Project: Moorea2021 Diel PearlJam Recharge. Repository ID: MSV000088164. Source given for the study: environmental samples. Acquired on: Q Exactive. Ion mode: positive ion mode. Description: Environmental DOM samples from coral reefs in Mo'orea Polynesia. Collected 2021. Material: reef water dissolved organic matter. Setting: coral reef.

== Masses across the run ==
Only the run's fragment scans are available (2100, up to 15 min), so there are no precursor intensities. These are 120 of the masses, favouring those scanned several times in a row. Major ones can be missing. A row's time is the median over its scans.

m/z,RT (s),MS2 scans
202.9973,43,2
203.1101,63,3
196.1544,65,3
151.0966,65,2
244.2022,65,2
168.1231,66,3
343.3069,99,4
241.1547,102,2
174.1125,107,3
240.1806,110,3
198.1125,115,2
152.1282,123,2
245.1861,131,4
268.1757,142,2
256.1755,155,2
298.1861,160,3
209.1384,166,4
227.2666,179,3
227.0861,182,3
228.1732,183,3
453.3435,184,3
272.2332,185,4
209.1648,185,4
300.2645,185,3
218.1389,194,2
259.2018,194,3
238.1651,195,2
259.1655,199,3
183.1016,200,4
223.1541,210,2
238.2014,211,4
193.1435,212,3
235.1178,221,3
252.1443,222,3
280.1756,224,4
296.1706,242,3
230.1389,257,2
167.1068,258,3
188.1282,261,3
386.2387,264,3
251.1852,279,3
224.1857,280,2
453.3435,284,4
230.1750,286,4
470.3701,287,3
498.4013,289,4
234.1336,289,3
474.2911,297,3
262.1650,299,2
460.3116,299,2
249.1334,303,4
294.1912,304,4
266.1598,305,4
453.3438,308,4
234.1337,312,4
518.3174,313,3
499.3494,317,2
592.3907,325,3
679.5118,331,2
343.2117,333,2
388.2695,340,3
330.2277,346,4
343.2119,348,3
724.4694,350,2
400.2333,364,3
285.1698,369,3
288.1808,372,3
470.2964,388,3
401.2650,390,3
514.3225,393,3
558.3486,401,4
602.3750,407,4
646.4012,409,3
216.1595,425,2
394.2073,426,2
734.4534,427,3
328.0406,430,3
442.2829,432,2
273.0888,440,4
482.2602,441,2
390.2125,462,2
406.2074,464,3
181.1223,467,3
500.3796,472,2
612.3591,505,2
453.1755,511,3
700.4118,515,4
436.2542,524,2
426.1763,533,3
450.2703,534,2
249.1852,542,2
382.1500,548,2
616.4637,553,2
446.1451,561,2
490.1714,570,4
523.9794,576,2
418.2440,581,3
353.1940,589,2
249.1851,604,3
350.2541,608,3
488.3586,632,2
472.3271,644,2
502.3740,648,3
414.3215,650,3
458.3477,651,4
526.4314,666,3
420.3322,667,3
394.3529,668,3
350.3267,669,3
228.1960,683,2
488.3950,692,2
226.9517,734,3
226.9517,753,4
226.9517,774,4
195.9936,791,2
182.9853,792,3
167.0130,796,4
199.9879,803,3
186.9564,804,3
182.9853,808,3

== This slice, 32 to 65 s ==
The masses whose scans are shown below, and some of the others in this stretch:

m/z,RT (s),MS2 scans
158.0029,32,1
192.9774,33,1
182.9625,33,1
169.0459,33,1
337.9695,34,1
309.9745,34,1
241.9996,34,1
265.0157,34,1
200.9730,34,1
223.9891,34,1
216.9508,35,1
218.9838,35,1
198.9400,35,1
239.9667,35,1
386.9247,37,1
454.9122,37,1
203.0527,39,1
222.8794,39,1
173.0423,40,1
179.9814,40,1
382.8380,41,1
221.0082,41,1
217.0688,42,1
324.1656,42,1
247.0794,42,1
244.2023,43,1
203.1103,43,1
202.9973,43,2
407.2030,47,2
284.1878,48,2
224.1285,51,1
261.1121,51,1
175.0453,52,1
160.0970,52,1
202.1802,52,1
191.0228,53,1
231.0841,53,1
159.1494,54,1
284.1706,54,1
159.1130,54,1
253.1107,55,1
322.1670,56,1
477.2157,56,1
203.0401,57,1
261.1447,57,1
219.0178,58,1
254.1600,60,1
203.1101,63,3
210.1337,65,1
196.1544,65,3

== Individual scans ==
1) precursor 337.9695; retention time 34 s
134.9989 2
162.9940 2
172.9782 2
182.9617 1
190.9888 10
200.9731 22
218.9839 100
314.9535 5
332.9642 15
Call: Likely inorganic or metal-containing ion.

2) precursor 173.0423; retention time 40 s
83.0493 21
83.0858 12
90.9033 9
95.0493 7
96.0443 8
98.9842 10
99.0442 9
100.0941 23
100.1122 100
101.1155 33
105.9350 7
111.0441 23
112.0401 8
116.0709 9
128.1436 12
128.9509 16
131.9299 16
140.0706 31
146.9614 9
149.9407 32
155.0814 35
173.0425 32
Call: Unassigned.

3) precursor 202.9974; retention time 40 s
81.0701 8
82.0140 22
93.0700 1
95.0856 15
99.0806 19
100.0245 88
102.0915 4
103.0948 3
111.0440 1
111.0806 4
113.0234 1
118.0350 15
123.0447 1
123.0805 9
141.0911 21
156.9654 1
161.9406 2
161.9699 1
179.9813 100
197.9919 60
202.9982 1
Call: Reads as magnesium adduct ion (MgC4H7N2O4S+).

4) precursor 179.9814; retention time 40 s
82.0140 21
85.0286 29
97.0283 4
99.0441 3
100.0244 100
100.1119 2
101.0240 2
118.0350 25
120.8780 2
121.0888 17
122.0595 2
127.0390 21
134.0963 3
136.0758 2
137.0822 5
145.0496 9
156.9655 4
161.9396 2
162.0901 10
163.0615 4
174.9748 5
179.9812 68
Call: Neutral losses: SO3 to 100.0244.

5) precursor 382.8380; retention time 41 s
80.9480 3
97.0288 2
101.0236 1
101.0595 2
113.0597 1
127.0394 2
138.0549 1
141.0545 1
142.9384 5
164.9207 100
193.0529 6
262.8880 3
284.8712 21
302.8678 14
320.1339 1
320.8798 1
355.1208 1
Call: Likely inorganic or metal-containing ion.

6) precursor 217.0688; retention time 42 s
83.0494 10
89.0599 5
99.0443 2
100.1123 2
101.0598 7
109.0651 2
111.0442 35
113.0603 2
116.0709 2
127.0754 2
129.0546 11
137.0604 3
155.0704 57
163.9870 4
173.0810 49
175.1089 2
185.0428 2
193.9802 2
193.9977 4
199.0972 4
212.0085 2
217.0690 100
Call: Ion formula probably C7H14NaO6+. This scan alone may not settle the call.

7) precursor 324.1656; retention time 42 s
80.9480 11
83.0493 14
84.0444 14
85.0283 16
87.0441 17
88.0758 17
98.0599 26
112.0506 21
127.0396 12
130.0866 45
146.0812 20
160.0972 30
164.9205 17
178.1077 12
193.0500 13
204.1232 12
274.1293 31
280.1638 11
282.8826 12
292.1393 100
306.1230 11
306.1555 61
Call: Neutral losses: H2O to 306.1555, CH4O to 292.1393, C6H10O4 to 178.1077. Ion formula probably C13H26NO8+. This scan alone may not settle the call.

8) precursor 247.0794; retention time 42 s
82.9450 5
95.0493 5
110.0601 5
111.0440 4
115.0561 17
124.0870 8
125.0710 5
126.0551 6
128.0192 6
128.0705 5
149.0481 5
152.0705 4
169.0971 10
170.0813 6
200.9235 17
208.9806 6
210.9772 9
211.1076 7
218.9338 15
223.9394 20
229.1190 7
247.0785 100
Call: Ion formula probably C8H16NaO7+. This scan alone may not settle the call.

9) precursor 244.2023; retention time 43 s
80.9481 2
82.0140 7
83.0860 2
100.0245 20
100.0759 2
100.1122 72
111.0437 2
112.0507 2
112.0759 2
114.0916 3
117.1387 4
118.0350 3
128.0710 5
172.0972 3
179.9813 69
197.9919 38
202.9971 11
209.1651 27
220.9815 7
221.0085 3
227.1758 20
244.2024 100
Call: Neutral losses: NH3 to 227.1758, H2O + NH3 to 209.1651. Ion C12H26N3O2+, likely [M+H]+ of C12H25N3O2; structure open.

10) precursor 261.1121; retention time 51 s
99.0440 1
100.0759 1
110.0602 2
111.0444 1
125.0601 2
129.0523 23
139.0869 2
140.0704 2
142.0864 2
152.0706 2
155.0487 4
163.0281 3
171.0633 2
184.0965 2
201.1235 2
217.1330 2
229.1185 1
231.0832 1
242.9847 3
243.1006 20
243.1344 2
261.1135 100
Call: Neutral losses: H2O to 243.1006. Ion formula probably C15H17O4+.

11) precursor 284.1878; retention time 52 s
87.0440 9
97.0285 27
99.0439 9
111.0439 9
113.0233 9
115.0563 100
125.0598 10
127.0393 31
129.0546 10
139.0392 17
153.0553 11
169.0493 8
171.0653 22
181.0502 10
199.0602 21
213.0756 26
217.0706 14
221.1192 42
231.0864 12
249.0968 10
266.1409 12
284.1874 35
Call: Fragments with one fitting formula: 153.0553 C8H9O3+, 139.0392 C7H7O3+, 127.0393 C6H7O3+.

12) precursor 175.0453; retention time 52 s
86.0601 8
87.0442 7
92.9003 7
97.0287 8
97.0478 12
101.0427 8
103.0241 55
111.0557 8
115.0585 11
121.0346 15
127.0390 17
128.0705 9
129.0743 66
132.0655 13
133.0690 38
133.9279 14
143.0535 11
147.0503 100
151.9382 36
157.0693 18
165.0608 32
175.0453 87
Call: Neutral losses: CO to 147.0503.

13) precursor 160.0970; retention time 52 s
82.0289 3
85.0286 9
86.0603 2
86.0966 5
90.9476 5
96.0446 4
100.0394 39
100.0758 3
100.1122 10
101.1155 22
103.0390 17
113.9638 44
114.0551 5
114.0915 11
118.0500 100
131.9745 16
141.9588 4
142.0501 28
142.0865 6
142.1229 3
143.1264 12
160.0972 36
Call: Neutral losses: C3H6 to 118.0500, CH2O2 to 114.0915. Ion C7H14NO3+, likely [M+H]+ of C7H13NO3; structure open.

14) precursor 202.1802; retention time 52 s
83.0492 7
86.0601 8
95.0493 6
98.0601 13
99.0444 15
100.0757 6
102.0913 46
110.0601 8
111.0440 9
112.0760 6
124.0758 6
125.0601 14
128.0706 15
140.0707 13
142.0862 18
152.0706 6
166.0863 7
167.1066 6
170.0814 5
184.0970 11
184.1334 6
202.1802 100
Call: Ion C11H24NO2+, likely [M+H]+ of C11H23NO2; structure open.

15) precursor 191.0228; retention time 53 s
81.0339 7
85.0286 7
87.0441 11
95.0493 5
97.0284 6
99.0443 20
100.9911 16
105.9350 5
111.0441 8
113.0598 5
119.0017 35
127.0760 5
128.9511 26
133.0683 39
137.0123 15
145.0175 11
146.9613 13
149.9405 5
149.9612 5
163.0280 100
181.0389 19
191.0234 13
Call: Reads as iron adduct ion (FeC3H11N4O2+).

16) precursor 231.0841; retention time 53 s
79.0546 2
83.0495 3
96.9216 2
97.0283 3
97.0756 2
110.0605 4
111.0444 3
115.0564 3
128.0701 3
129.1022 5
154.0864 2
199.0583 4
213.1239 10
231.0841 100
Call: Neutral losses: CH4O to 199.0583. Fragments with one fitting formula: 154.0864 C8H12NO2+, 110.0605 C6H8NO+, 97.0756 C5H9N2+, 79.0546 C6H7+.

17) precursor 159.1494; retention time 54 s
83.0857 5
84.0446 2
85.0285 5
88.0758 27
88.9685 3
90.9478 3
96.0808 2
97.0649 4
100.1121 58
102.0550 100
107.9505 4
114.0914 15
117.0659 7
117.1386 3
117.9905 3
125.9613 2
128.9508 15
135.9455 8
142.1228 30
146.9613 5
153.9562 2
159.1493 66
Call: Neutral losses: NH3 to 142.1228, C2H7N to 114.0914. Composition C8H19N2O+; not identified further.

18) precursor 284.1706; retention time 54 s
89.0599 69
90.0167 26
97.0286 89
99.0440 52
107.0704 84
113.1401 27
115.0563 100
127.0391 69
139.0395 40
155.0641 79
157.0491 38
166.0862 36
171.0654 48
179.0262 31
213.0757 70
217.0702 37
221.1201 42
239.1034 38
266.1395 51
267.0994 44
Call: Ion formula probably C11H26NO7+. Another ion of the same compound would help confirm this.

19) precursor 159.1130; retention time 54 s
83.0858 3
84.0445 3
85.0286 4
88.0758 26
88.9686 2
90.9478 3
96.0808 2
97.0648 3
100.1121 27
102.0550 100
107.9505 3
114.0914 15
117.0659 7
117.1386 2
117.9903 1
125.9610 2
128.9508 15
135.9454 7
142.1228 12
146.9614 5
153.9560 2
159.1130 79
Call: Neutral losses: CH3NO to 114.0914. Ion formula probably C7H15N2O2+.
Possible structures for C7H14N2O2 [M+H]+ (probability): 2-amino-4-(prop-2-enylamino)butanoic acid, C=CCNCCC(N)C(=O)O 0.10; something else 0.90

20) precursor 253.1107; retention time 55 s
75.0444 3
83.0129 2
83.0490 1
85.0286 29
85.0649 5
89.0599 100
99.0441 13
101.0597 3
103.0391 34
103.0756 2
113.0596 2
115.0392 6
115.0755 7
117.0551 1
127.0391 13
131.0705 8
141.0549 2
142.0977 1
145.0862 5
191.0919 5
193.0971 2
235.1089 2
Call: Fragments with one fitting formula: 131.0705 C6H11O3+, 115.0755 C6H11O2+, 103.0391 C4H7O3+, 89.0599 C4H9O2+, 85.0649 C5H9O+. Possible markers: 89.0599 (polyethylene glycol unit). Ranked ion formulas (unconfirmed): C10H21O5S+, score 0.43.

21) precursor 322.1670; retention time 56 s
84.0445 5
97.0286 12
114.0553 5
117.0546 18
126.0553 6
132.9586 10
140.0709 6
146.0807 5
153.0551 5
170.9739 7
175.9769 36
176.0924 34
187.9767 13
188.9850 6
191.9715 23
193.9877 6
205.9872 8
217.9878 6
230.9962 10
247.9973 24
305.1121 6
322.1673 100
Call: Fragments with one fitting formula: 140.0709 C7H10NO2+, 126.0553 C6H8NO2+, 117.0546 C5H9O3+, 97.0286 C5H5O2+, 84.0445 C4H6NO+.

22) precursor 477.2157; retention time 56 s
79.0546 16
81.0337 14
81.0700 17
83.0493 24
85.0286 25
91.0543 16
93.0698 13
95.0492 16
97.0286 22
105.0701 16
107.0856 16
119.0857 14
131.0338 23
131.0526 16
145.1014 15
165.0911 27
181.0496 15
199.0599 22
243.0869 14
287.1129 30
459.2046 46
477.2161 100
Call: Neutral losses: H2O to 459.2046. Fragments with one fitting formula: 107.0856 C8H11+, 97.0286 C5H5O2+, 85.0286 C4H5O2+, 83.0493 C5H7O+, 81.0700 C6H9+. Ranked ion formulas (unconfirmed): C22H37O9S+, score 0.27.

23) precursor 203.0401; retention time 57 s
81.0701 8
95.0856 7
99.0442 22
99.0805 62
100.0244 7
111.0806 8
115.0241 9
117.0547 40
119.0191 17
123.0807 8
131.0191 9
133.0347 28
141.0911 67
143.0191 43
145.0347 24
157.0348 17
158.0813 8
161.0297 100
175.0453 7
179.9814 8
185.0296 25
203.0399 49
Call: Neutral losses: H2O to 185.0296, C2H2O to 161.0297, CH2O2 to 157.0348, C2H4O2 to 143.0191.

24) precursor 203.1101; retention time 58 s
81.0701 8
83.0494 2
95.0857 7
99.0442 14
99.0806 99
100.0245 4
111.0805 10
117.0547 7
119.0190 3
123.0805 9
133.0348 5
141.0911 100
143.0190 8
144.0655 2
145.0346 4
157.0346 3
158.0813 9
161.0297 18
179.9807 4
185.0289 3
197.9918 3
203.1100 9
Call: Ion formula probably C10H19O2S+.

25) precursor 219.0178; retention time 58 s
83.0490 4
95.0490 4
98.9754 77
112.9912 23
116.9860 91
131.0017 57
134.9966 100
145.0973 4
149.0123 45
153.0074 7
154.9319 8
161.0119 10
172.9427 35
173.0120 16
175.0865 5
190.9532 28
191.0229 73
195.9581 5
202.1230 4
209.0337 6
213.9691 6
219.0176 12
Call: Reads as calcium adduct ion (CaC6H11O6+).

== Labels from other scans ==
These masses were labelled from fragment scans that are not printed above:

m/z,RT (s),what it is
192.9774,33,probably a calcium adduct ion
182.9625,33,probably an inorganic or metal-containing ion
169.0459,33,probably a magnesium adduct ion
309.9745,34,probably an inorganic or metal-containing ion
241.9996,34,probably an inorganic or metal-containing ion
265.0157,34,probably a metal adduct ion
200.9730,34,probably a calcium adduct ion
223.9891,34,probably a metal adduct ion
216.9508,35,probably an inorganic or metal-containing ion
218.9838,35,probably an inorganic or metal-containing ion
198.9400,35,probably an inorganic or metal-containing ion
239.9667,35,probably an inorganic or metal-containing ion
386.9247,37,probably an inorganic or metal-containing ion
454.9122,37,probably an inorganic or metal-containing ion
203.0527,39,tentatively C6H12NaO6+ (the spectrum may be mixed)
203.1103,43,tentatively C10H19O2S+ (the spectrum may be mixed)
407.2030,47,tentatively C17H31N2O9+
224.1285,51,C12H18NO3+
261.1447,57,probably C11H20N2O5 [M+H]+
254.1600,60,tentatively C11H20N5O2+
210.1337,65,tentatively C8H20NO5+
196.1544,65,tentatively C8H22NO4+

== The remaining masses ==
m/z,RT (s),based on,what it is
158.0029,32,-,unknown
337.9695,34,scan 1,probably an inorganic or metal-containing ion
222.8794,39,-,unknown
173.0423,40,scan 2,unknown
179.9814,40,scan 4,unknown
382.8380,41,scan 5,probably an inorganic or metal-containing ion
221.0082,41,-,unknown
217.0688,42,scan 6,tentatively C7H14NaO6+
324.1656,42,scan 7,tentatively C13H26NO8+
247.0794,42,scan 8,tentatively C8H16NaO7+
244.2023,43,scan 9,probably C12H25N3O2 [M+H]+
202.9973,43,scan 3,probably a magnesium adduct ion
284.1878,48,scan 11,unknown
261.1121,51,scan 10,tentatively C15H17O4+
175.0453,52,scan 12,unknown
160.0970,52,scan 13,probably C7H13NO3 [M+H]+
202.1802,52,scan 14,probably C11H23NO2 [M+H]+
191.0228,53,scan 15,probably an iron adduct ion
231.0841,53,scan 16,unknown
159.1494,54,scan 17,C8H19N2O+
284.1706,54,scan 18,tentatively C11H26NO7+
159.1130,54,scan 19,tentatively C7H15N2O2+
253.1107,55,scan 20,unknown
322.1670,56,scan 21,unknown
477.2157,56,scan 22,unknown
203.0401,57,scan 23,unknown
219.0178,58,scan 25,probably a calcium adduct ion
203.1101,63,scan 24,tentatively C10H19O2S+